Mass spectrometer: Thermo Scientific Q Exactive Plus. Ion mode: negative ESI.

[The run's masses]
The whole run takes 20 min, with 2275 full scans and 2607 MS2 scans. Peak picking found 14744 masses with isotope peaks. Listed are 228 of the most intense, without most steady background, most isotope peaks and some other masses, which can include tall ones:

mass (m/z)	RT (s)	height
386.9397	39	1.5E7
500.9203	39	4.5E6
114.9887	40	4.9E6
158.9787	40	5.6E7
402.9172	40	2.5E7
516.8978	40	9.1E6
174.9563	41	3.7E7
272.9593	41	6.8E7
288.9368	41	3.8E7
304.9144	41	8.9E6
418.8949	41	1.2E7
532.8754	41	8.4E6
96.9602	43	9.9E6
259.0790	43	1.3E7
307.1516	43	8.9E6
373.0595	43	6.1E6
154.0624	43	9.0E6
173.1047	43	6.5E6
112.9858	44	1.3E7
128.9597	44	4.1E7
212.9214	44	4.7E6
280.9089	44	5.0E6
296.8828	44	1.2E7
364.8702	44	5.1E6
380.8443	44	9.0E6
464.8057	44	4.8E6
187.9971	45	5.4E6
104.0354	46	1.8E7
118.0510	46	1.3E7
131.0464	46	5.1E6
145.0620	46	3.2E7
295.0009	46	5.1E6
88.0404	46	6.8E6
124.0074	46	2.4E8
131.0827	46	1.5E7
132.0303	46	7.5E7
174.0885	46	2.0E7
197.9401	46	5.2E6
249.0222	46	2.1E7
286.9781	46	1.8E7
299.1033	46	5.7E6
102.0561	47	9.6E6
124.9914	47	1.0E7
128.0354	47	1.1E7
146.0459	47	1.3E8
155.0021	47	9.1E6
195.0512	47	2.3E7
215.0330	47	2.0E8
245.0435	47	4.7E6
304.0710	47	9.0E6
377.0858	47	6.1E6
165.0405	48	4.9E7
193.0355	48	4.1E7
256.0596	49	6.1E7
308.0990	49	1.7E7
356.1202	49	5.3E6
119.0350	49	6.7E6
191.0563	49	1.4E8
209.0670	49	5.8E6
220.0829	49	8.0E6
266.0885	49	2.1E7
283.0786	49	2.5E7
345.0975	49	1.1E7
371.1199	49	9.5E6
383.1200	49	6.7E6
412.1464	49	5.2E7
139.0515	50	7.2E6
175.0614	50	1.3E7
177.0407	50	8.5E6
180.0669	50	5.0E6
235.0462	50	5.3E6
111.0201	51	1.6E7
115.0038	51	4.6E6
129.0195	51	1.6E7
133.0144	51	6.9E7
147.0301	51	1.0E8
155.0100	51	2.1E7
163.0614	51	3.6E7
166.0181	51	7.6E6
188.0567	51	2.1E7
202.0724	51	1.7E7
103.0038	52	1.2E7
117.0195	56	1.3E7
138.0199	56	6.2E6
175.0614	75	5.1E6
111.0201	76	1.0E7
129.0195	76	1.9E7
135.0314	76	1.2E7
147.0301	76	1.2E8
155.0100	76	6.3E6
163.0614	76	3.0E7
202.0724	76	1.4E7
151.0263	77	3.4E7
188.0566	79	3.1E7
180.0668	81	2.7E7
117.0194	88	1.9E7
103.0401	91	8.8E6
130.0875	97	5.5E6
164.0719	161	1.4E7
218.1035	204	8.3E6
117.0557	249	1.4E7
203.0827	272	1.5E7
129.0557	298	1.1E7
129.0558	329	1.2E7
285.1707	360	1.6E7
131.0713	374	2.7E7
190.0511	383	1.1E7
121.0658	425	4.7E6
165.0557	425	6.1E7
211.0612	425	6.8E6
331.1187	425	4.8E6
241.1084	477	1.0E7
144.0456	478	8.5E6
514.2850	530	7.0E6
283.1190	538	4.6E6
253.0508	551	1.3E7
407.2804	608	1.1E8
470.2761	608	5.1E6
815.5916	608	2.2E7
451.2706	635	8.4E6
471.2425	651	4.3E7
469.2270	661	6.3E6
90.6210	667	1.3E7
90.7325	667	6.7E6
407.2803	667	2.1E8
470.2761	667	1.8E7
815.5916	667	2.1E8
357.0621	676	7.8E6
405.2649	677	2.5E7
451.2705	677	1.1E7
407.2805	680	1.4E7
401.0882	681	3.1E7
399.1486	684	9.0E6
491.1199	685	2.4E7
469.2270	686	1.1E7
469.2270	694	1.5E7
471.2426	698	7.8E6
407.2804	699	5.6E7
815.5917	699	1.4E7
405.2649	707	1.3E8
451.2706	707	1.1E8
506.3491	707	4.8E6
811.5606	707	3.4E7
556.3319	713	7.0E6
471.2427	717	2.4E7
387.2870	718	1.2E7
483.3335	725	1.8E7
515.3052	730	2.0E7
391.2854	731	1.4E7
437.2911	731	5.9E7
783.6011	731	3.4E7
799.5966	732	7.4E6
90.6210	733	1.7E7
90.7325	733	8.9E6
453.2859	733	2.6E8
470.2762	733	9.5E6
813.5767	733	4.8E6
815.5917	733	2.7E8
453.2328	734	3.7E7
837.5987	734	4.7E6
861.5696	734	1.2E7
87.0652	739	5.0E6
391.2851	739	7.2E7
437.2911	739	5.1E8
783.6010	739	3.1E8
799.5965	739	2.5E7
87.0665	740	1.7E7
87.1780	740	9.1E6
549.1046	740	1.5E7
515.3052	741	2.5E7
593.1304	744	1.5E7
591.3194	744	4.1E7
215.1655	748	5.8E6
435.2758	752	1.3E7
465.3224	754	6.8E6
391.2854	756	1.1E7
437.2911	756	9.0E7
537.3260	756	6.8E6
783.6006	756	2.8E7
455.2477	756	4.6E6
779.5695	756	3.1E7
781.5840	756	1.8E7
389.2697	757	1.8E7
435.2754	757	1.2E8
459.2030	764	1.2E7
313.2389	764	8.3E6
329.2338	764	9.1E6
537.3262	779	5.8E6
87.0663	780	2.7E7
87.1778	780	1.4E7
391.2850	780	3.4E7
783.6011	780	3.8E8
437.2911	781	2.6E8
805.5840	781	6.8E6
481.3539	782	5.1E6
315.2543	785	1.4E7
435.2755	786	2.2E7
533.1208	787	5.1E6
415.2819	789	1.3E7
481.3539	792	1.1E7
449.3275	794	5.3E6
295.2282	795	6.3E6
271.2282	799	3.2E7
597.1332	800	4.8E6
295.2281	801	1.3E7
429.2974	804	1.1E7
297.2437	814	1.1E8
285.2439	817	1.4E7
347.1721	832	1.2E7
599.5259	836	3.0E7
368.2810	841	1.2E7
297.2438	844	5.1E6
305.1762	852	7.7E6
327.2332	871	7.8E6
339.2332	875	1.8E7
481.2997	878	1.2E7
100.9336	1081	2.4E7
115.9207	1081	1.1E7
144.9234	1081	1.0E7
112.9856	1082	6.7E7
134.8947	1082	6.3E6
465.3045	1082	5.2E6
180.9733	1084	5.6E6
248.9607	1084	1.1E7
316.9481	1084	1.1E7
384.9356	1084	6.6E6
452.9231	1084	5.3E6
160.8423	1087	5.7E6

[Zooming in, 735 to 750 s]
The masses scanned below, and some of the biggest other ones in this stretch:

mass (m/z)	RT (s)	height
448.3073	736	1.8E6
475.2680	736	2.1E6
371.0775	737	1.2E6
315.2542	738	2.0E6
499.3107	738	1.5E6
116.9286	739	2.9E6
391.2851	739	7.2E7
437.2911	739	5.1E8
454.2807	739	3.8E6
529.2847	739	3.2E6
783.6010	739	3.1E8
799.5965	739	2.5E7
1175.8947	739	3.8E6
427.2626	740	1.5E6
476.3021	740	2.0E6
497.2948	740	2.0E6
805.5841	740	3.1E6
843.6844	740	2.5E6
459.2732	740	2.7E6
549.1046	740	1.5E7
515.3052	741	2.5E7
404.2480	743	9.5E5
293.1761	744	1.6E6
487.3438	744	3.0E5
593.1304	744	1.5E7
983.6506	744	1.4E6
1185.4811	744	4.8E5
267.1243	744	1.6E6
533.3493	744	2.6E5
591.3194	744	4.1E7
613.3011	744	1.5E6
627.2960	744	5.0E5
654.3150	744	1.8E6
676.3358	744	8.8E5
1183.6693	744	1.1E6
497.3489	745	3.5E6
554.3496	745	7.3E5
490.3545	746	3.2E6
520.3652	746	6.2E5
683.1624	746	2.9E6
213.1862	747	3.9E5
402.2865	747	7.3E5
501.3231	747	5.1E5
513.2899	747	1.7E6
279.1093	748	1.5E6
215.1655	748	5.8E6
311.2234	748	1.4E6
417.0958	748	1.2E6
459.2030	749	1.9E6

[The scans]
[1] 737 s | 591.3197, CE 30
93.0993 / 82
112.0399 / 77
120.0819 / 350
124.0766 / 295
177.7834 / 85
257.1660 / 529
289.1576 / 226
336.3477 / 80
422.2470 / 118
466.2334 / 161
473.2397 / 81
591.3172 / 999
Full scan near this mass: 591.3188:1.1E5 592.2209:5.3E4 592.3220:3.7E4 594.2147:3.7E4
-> C33H43N4O6-; most likely C33H44N4O6 as [M-H]-. No structure assigned. (p = 0.94).
Peaks: 591.3172 C33H43N4O6- (precursor) | 473.2397 C24H33N4O6- | 466.2334 C26H32N3O5- | 289.1576 C19H19N3-• | 257.1660 C16H21N2O- | 124.0766 C7H10NO- | 120.0819 C8H10N- | 112.0399 C5H6NO2-

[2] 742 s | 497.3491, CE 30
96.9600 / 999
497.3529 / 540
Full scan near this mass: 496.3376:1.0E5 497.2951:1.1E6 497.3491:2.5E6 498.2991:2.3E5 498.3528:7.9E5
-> Tentative composition C28H49O7-. This scan alone may not settle the call.

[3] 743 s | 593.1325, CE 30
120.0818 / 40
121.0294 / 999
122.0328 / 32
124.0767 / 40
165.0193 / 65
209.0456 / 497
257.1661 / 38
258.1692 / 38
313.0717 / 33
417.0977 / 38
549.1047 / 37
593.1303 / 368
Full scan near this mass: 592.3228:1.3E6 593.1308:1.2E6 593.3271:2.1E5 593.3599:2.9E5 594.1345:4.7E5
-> C30H25O13-; most likely C30H26O13 as [M-H]-. No structure assigned. (p = 0.92).
Peaks: 593.1303 C30H25O13- (precursor) | 209.0456 C10H9O5- | 165.0193 C8H5O4- | 121.0294 C7H5O2-
Ranked candidates for C30H26O13 [M-H]-: O=C(O)c1ccc(C(=O)OCCOC(=O)c2ccc(C(=O)OCCOC(=O)c3ccc(C(=O)OCCO)cc3)cc2)cc1, p=29% | none of these, p=71%

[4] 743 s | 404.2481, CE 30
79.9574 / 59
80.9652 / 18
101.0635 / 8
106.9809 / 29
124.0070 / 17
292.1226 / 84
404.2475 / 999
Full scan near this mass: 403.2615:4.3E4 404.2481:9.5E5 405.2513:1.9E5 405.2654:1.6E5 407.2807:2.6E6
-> A weak lead: FA 18:1;O amide of taurine, C20H39NO5S, [M-H]-. (p = 0.54).
Peaks: 404.2475 C20H38NO5S- (precursor) | 292.1226 C12H22NO5S- | 124.0070 C2H6NO3S- | 106.9809 C2H3O3S- | 80.9652 HO3S-

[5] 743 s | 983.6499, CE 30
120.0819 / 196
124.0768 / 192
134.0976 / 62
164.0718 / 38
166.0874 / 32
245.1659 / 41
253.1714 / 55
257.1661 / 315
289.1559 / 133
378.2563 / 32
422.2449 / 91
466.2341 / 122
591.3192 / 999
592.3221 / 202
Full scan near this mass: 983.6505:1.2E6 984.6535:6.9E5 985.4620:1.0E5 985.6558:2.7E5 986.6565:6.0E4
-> Unknown.

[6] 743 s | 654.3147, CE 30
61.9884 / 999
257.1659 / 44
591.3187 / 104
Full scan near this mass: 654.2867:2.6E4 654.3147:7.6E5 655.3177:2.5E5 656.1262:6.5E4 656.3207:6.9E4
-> Elutes with scan 1, and together they fit one molecule, C33H44N4O6, as [M-H]- there and [M+NO3]- here. Going by this scan only: Unknown.

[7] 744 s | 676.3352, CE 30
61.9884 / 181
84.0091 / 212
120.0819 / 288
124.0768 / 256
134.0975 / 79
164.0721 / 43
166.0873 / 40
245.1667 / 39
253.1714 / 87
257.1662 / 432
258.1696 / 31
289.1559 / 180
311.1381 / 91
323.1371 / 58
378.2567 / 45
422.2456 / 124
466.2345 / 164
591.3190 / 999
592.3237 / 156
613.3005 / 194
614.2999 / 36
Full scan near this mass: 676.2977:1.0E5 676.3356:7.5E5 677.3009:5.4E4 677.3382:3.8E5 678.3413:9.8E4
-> Unknown.

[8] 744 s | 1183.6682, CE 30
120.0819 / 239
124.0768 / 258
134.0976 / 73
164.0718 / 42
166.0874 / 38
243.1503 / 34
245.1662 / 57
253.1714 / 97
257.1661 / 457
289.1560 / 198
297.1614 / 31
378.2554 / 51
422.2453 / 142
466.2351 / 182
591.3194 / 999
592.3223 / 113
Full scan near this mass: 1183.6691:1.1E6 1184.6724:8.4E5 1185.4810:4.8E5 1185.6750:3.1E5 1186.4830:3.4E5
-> Unknown.

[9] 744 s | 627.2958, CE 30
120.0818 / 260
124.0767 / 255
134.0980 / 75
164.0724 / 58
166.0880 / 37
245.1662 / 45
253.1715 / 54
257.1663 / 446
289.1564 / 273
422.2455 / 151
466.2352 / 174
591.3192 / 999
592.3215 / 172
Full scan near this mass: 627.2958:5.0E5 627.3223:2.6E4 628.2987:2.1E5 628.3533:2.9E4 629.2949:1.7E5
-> Comes out with scan 1, and the two masses fit one molecule, C33H44N4O6, as [M-H]- there and [M+Cl]- here. That would make the ion C33H44ClN4O6-.
Peaks: 591.3192 C33H43N4O6- loss of HCl | 289.1564 C16H21N2O3- | 257.1663 C16H21N2O- | 253.1715 C17H21N2- | 245.1662 C15H21N2O- | 164.0724 C9H10NO2- | 134.0980 C9H12N- | 124.0767 C7H10NO- | 120.0818 C8H10N-
Ranked candidates for C33H44N4O6 [M+Cl]-: CCC1=C(C)C(Cc2[nH]c(Cc3[nH]c(C=C4NC(=O)C(C)C4CC)c(C)c3CCC(=O)O)c(CCC(=O)O)c2C)NC1=O, p=24% | CCC1=C(C)C(Cc2[nH]c(Cc3[nH]c(CC4NC(=O)C(CC)=C4C)c(C)c3CCC(=O)O)c(CCC(=O)O)c2C)NC1=O, p=4% | none of these, p=72%

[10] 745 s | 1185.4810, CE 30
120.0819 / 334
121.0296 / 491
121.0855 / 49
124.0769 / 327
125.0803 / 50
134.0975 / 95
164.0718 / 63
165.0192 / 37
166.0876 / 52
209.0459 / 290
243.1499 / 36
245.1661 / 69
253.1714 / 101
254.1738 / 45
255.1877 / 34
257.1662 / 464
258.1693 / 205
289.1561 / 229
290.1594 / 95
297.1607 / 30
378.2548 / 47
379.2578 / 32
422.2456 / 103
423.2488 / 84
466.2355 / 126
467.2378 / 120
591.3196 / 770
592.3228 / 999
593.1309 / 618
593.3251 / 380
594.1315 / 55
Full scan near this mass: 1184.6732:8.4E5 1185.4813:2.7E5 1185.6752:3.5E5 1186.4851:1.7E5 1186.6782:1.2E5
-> Unknown. The spectrum may be mixed.

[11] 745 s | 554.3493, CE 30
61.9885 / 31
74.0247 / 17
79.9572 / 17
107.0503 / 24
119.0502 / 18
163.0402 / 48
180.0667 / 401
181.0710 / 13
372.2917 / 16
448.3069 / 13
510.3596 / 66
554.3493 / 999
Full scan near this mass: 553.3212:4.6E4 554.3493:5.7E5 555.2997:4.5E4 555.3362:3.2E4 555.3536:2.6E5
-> [M-H]- of C33H49NO6: Tyr-DCA, CC(CCC(=O)NC(Cc1ccc(O)cc1)C(=O)O)C1CCC2C3CCC4CC(O)CCC4(C)C3CC(O)C12C, or an isomer much like it. (p = 0.99).
Peaks: 554.3493 C33H48NO6- (precursor) | 510.3596 C32H48NO4- loss of CO2 | 180.0667 C9H10NO3- | 163.0402 C9H7O3- | 119.0502 C8H7O- | 107.0503 C7H7O- | 74.0247 C2H4NO2-
Ranked candidates for C33H49NO6 [M-H]-: Tyr-DCA, CC(CCC(=O)NC(Cc1ccc(O)cc1)C(=O)O)C1CCC2C3CCC4CC(O)CCC4(C)C3CC(O)C12C, p=8% | Tyr-CDCA, CC(CCC(=O)NC(Cc1ccc(O)cc1)C(=O)O)C1CCC2C3C(O)CC4CC(O)CCC4(C)C3CCC12C, p=4% | none of these, p=88%

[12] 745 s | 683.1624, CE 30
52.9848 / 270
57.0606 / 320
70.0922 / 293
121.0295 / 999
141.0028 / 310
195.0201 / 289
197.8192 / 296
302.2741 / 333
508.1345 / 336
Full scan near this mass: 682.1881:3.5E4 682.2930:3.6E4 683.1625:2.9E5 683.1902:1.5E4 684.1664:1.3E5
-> Tentative composition C33H31O16-. Some main peaks are unassigned, so the spectrum may be mixed.

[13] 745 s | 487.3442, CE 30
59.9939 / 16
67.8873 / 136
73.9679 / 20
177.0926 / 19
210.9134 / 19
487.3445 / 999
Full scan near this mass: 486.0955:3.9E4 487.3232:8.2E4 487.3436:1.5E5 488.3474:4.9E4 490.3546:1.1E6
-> Tentative composition C30H47O5-.

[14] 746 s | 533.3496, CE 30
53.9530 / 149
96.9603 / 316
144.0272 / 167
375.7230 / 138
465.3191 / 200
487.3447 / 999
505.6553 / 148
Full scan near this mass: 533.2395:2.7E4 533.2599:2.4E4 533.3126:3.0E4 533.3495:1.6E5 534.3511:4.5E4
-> Tentative composition C31H49O7-.

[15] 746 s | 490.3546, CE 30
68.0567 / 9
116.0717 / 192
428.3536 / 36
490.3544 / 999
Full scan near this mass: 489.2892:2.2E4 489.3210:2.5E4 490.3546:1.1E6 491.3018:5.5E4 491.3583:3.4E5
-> Tentatively Val-UDCA, CC(C)C(NC(=O)CCC(C)C1CCC2C3C(O)CC4CC(O)CCC4(C)C3CCC12C)C(=O)O or a related isomer (C29H49NO5, [M-H]-). (p = 0.58).
Peaks: 490.3544 C29H48NO5- (precursor) | 428.3536 C28H46NO2- loss of CH2O3 | 116.0717 C5H10NO2-
Ranked candidates for C29H49NO5 [M-H]-: Val-UDCA, CC(C)C(NC(=O)CCC(C)C1CCC2C3C(O)CC4CC(O)CCC4(C)C3CCC12C)C(=O)O, p=13% | Val-DCA, CC(C)C(NC(=O)CCC(C)C1CCC2C3CCC4CC(O)CCC4(C)C3CC(O)C12C)C(=O)O, p=10% | CC(C)C(N)C(=O)OC1CCC2(C)C(C1)CC(O)C1C2CCC2(C)C(C(C)CCC(=O)O)CCC12, p=5% | none of these, p=72%

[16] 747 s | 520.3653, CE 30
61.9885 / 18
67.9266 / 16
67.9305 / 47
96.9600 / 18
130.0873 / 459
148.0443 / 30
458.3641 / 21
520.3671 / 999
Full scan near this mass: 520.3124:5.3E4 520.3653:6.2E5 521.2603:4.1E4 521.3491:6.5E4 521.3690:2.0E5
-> Tentative composition C30H50NO6-. This scan alone may not settle the call. (p = 0.80).
Peaks: 520.3671 C30H50NO6- (precursor) | 458.3641 C29H48NO3- loss of CH2O3 | 130.0873 C6H12NO2-
Ranked candidates for C30H51NO6 [M-H]-: Leucocholic acid, CC(C)CC(NC(=O)CCC(C)C1CCC2C3C(O)CC4CC(O)CCC4(C)C3CC(O)C12C)C(=O)O, p=6% | CC(CCC(=O)NCCCCCC(=O)O)C1CCC2C3C(O)CC4CC(O)CCC4(C)C3CC(O)C12C, p=4% | Ile-CA, CCC(C)C(NC(=O)CCC(C)C1CCC2C3C(O)CC4CC(O)CCC4(C)C3CC(O)C12C)C(=O)O, p=3% | CCC(C)C(NC(=O)CCC(C)C1CCC2C3CC(O)C4CC(O)CCC4(C)C3CC(O)C12C)C(=O)O, p=3% | none of these, p=84%

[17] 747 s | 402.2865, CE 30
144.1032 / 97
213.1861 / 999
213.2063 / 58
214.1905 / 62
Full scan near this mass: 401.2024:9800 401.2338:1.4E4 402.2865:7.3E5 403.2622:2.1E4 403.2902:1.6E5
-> A weak lead: CAR 13:0, C20H39NO4, [M+HCOO]-. (p = 0.53).
Peaks: 213.1861 C13H25O2- | 144.1032 C7H14NO2-

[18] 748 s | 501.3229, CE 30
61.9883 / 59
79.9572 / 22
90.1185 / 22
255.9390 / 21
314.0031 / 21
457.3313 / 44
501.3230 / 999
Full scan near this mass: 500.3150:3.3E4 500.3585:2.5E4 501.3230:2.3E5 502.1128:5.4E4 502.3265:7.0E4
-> Ion formula C30H45O6-; adduct and structure open. This scan alone may not settle the call.

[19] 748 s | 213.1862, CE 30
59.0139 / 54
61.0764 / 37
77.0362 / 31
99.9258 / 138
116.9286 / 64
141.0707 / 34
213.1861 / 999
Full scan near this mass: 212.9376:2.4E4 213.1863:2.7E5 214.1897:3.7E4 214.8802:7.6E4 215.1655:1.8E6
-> Elutes with scan 17, whose fragments include this mass, so it may be a piece formed before the scan. Without that clue: Tentative composition C13H25O2-.

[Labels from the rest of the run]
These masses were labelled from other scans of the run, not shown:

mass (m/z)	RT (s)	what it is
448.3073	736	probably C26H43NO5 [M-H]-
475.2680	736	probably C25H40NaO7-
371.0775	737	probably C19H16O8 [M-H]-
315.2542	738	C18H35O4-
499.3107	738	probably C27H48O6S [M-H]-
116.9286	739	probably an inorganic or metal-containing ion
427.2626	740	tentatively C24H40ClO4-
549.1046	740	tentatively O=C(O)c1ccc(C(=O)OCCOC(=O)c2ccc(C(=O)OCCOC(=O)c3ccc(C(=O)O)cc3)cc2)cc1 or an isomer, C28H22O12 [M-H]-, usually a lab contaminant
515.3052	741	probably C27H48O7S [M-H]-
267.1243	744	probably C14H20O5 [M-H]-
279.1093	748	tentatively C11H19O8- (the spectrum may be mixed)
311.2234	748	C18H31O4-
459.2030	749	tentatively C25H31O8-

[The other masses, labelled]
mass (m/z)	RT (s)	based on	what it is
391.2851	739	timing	probably [M-H]- of the molecule that gives 427.2626 (tentatively C24H40O4)
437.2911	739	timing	probably [M+HCOO]- of the molecule that gives 427.2626 (tentatively C24H40O4)
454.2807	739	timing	probably [M+NO3]- of the molecule that gives 427.2626 (tentatively C24H40O4)
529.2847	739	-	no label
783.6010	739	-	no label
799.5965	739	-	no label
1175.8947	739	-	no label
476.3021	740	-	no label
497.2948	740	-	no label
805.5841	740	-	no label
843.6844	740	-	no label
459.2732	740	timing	probably [M-H+HCOONa]- of the molecule that gives 427.2626 (tentatively C24H40O4)
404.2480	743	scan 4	tentatively FA 18:1;O amide of taurine, C20H39NO5S [M-H]-
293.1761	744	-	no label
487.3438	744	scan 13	tentatively C30H47O5-
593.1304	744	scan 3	probably C30H26O13 [M-H]-
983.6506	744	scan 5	no label
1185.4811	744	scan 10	no label
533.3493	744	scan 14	tentatively C31H49O7-
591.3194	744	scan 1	probably C33H44N4O6 [M-H]-
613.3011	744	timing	probably [M+Na-2H]- of the molecule that gives 591.3194 (C33H44N4O6)
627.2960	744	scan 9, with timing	probably [M+Cl]- of the molecule that gives 591.3194 (C33H44N4O6)
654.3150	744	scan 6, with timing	probably [M+NO3]- of the molecule that gives 591.3194 (C33H44N4O6)
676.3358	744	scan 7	no label
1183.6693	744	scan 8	no label
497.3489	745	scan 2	tentatively C28H49O7-
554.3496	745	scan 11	Tyr-DCA or an isomer, C33H49NO6 [M-H]-
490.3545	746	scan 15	tentatively Val-UDCA or an isomer, C29H49NO5 [M-H]-
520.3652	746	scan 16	tentatively C30H50NO6-
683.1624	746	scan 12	tentatively C33H31O16- (the spectrum may be mixed)
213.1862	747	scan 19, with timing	C13H25O2-, probably an in-source fragment of the molecule that gives 402.2865 (tentatively CAR 13:0)
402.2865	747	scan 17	tentatively CAR 13:0, C20H39NO4 [M+HCOO]-
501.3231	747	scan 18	probably C30H45O6-
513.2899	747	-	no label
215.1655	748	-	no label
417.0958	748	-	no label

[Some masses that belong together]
- At 740 s, 5 masses probably come from one molecule, C24H40O4: 427.2626 [M+Cl]-, 391.2851 [M-H]-, 437.2911 [M+HCOO]-, 454.2807 [M+NO3]- and 459.2732 [M-H+HCOONa]-.
- At 744 s, 4 masses probably come from one molecule, C33H44N4O6: 591.3194 [M-H]-, 627.2960 [M+Cl]-, 654.3150 [M+NO3]- and 613.3011 [M+Na-2H]-.
- At 747 s, 2 masses probably come from one molecule, tentatively CAR 13:0 (C20H39NO4): 402.2865 [M+HCOO]- and 213.1862 fragment.